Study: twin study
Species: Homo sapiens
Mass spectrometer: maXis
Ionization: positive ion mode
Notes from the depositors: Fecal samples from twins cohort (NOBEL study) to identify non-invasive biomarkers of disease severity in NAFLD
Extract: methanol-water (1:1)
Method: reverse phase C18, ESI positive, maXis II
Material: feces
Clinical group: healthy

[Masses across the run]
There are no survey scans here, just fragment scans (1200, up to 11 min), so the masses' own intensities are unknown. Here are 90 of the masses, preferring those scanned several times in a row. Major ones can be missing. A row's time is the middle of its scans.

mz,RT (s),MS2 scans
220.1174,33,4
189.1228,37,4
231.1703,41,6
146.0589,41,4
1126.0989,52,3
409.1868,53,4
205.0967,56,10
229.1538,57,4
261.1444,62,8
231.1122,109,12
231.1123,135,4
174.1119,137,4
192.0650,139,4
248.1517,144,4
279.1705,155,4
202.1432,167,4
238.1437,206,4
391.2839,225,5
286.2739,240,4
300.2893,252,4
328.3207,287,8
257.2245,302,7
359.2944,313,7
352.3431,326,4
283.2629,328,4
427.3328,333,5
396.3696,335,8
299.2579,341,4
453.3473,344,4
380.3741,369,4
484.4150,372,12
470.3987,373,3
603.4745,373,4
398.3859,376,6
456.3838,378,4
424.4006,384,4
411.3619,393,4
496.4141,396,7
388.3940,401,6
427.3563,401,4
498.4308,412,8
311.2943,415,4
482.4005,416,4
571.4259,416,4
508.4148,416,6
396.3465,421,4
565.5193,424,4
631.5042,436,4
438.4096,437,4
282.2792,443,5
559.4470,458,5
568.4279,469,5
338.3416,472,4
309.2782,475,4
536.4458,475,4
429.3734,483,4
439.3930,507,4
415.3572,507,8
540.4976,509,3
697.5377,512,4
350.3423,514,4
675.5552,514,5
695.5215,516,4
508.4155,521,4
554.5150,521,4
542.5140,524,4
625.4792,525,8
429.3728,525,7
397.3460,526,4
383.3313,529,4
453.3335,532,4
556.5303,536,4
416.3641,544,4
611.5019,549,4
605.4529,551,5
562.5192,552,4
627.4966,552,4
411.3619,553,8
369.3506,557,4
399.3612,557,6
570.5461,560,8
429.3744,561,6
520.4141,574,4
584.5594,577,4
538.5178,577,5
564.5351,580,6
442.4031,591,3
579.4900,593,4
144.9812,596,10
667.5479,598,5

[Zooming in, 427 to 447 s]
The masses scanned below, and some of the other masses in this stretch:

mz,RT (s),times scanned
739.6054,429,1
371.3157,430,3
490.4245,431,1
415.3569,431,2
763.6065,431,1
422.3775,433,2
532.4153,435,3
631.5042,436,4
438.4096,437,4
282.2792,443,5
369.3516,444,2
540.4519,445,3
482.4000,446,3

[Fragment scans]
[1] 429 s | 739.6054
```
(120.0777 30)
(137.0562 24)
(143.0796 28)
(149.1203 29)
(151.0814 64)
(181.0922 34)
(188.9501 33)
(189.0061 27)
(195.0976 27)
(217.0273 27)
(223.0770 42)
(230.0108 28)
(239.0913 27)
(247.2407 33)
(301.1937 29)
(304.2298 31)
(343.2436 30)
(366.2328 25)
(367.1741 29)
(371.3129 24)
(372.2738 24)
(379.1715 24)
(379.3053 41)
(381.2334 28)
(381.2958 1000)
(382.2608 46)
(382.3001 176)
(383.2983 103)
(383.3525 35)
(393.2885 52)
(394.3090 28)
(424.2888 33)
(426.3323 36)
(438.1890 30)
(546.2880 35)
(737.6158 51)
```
Tentatively the lipid MG 18:0 (C21H42O4, [2M+Na]+). Another ion of the same compound would help confirm this.

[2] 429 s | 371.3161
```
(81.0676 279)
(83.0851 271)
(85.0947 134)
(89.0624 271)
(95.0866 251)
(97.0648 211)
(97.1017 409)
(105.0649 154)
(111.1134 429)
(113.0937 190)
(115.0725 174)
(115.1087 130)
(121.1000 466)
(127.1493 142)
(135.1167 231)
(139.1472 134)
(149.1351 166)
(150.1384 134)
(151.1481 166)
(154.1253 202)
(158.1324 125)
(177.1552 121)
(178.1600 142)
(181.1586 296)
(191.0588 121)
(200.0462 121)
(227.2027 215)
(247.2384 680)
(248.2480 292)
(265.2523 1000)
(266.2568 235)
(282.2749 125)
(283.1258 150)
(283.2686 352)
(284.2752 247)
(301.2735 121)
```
Best ion formula, uncertain: C22H43O4+. Some main peaks are unassigned, so the spectrum may be mixed.

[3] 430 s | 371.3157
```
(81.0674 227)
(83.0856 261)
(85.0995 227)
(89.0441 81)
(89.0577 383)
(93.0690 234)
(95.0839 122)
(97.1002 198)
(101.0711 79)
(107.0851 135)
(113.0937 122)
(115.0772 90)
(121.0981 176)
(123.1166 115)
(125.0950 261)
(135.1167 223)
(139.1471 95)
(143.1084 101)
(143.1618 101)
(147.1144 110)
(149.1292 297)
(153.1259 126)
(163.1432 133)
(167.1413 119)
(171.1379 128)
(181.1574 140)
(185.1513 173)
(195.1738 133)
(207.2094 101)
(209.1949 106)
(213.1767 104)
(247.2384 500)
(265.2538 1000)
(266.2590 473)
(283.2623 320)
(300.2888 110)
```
Ion C22H43O4+, likely [M+H]+ of C22H42O4; structure open.

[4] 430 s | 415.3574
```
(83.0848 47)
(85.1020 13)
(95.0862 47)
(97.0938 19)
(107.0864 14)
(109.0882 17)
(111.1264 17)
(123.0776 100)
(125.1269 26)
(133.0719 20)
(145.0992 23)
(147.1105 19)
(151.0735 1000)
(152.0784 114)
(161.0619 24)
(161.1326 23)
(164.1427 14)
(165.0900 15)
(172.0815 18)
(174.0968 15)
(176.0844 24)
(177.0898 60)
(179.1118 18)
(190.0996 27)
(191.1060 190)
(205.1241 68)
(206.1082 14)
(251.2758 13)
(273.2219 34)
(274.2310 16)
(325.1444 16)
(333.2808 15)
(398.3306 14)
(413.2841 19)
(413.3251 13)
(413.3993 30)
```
Best ion formula, uncertain: C28H47O2+. A better scan would help confirm this.
Peak formulas, by exact mass:
- 83.0848 C6H11+
- 151.0735 C9H11O2+
- 177.0898 C11H13O2+
- 191.1060 C12H15O2+
Structure candidates for C28H46O2 [M+H]+, most likely first:
- dehydro-gamma-tocopherol, Cc1c(O)cc2c(c1C)OC(C)(CCCC(C)CCCC(C)CCCC(C)C)C=C2 0.10
- CC(=CCCC1(C)CCc2cc(O)c(C)c(C)c2O1)CCCC(C)CCCC(C)C 0.06
- CC(C)=CCCC(C)CCCC(C)CCCC1(C)CCc2cc(O)c(C)c(C)c2O1 0.06
- CC(=CCCC(C)CCCC1(C)CCc2c(C)c(O)cc(C)c2O1)CCCC(C)C 0.04
- CC(=CCCC(C)CCCC1(C)CCc2cc(O)c(C)c(C)c2O1)CCCC(C)C 0.04
- other 0.70

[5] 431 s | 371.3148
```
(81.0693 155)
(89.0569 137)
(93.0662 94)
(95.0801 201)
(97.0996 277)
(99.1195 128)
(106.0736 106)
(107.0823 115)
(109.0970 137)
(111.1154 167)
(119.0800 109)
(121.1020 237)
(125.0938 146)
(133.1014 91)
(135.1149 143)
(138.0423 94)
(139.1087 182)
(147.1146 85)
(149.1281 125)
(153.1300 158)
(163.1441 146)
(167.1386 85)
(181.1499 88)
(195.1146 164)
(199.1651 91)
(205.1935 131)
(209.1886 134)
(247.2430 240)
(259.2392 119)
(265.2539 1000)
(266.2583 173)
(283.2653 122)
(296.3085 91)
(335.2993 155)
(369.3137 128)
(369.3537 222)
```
Best ion formula, uncertain: C22H43O4+. Some main peaks are unassigned, so the spectrum may be mixed.

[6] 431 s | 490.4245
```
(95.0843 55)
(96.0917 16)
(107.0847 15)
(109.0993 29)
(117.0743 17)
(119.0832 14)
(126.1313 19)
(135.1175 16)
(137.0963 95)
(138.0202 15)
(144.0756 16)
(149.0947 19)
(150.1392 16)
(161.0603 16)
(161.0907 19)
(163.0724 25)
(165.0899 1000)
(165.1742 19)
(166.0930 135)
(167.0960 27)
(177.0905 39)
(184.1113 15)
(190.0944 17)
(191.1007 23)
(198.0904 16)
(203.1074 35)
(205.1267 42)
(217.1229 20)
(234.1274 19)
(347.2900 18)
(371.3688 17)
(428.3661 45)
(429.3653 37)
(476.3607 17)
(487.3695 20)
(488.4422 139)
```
Best ion formula, uncertain: C31H56NO3+. A better scan would help confirm this.
Peak formulas, by exact mass:
- 95.0843 C7H11+
- 165.0899 C10H13O2+
Structure candidates for C31H52O3 [M+NH4]+, most likely first:
- alpha-TOCHOPHERYL ACETATE, CC(=O)Oc1c(C)c(C)c2c(c1C)CCC(C)(CCCC(C)CCCC(C)CCCC(C)C)O2 0.29
- other 0.71

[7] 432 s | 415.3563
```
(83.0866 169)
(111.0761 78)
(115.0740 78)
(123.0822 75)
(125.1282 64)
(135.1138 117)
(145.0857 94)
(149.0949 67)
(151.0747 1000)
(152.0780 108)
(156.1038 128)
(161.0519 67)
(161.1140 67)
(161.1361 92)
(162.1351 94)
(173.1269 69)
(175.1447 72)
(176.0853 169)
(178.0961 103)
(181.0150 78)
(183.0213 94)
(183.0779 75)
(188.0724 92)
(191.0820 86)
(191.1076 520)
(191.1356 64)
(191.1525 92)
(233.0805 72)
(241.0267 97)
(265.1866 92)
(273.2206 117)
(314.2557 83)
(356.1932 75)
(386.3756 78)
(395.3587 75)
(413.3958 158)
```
Best ion formula, uncertain: C28H47O2+.

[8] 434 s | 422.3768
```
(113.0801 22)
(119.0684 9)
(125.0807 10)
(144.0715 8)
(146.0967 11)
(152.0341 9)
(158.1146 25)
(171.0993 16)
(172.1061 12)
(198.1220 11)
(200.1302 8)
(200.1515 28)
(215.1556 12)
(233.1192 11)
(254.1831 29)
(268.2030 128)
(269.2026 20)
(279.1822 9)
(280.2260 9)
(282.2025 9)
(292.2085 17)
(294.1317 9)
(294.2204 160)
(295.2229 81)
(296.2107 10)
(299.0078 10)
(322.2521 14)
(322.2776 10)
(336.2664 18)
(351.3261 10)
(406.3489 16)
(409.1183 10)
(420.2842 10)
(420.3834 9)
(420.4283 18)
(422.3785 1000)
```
Fragments with one fitting formula: 172.1061 C7H14N3O2+, 125.0807 C5H9N4+.

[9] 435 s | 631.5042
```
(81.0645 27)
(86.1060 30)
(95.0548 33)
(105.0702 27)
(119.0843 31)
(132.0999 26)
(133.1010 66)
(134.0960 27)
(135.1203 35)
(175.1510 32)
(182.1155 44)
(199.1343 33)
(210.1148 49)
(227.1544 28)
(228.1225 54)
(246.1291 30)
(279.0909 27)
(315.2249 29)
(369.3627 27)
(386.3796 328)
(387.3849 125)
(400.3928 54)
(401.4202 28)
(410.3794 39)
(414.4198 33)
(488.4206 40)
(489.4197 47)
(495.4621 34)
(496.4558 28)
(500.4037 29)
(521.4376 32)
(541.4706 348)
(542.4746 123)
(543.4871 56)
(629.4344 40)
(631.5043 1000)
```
Fragments with one fitting formula: 134.0960 C9H12N+, 133.1010 C10H13+, 119.0843 C9H11+.

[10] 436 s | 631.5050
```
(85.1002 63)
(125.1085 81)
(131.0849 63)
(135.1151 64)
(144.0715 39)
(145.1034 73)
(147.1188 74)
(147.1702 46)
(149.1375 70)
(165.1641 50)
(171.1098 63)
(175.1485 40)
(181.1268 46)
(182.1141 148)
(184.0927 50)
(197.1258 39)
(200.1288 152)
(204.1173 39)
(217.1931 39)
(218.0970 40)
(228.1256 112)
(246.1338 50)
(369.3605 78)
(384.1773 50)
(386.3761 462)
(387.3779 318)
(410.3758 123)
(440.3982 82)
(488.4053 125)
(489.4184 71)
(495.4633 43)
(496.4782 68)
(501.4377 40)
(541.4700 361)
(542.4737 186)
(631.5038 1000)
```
Fragments with one fitting formula: 131.0849 C10H11+, 85.1002 C6H13+.

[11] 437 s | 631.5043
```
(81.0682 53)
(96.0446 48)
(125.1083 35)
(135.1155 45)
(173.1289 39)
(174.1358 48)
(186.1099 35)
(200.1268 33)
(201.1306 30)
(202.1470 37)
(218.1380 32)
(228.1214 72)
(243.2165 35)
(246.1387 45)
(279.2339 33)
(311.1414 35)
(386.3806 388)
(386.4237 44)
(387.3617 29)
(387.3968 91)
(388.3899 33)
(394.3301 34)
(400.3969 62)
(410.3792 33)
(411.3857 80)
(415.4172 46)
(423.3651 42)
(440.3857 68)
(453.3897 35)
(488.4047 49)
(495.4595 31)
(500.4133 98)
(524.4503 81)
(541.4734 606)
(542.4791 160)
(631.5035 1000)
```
Fragments with one fitting formula: 135.1155 C10H15+, 96.0446 C5H6NO+.

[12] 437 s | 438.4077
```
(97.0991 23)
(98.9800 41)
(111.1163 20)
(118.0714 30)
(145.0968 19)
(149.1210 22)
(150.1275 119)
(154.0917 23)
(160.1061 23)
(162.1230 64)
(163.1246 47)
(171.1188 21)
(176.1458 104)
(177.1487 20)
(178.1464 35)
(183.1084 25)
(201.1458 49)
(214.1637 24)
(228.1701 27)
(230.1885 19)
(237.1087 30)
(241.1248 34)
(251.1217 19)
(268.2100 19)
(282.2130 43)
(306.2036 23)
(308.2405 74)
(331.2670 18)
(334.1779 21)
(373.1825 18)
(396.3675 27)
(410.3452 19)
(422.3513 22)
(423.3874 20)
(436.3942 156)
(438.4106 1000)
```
Fragments with one fitting formula: 150.1275 C10H16N+, 111.1163 C8H15+.

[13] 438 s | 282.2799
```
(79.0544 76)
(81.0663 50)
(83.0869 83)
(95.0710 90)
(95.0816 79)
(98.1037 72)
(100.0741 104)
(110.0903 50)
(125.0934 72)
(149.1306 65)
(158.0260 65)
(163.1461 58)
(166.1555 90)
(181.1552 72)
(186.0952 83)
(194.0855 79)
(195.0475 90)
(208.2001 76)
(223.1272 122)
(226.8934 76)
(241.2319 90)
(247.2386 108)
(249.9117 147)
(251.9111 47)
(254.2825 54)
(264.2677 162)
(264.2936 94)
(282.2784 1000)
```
The ion is C18H36NO+. A better scan would help confirm this.

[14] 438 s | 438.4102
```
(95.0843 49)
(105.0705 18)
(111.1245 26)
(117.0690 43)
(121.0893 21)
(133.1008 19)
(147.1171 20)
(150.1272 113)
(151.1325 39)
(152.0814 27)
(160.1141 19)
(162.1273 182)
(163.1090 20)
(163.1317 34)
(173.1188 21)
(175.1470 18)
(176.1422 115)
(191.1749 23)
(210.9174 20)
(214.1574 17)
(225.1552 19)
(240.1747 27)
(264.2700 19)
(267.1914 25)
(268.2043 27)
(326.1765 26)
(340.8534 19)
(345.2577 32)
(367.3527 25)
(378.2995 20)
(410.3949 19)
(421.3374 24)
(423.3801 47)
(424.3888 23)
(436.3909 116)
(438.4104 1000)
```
Tentative formulas, best first: C31H52N+ 0.58. If right, neutral C31H51N, [M+H]+. Assuming C31H52N+: assigned ions: 424.3888 C30H50N+, 268.2043 C19H26N+, 214.1574 C15H20N+, 176.1422 C12H18N+, 175.1470 C13H19+, 162.1273 C11H16N+, 150.1272 C10H16N+, 133.1008 C10H13+, 117.0690 C9H9+, 95.0843 C7H11+.

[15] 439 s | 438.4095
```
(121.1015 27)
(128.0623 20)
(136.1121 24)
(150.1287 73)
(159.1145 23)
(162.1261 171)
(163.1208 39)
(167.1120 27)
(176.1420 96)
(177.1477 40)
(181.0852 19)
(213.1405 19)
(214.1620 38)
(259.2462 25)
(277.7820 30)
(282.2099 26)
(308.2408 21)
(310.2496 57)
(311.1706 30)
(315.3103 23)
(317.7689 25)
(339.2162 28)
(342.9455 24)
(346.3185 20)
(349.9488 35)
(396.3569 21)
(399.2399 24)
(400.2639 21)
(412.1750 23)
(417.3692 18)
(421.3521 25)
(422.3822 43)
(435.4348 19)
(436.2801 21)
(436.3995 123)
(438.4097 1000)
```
Fragments with one fitting formula: 162.1261 C11H16N+, 136.1121 C9H14N+.

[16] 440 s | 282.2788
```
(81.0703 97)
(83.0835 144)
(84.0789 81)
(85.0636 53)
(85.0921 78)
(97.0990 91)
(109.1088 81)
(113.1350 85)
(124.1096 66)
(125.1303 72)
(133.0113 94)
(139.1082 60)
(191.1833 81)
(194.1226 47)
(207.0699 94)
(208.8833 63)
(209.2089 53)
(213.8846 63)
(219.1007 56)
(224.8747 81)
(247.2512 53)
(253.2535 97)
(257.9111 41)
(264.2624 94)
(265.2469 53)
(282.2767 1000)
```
Best ion formula, uncertain: C18H36NO+.

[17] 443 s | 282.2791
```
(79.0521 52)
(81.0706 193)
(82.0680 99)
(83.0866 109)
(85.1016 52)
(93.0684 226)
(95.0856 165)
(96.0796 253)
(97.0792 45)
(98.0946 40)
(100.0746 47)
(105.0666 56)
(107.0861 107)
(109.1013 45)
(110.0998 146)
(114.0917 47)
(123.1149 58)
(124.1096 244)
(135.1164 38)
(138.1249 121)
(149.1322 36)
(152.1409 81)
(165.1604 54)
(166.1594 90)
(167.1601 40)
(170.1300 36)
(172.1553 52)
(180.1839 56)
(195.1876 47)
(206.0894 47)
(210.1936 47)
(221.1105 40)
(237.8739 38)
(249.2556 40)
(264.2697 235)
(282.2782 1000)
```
The ion is C18H36NO+.

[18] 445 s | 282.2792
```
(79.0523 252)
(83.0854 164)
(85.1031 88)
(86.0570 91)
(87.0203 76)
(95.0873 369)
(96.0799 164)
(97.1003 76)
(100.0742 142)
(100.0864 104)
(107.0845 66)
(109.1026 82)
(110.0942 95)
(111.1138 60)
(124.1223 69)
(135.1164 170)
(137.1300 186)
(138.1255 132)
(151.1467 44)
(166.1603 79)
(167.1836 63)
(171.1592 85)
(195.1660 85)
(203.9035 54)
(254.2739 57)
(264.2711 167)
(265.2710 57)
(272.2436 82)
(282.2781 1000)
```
The ion is C18H36NO+.

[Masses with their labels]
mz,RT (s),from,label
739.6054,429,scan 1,"tentatively MG 18:0, C21H42O4 [2M+Na]+"
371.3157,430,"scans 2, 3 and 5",probably C22H42O4 [M+H]+
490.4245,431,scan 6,tentatively C31H56NO3+
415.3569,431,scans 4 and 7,tentatively C28H47O2+
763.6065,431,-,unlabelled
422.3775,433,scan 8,unlabelled
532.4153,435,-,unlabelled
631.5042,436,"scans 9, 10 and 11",unlabelled
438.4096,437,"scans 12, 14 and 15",unlabelled
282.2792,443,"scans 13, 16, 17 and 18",probably C18H36NO+
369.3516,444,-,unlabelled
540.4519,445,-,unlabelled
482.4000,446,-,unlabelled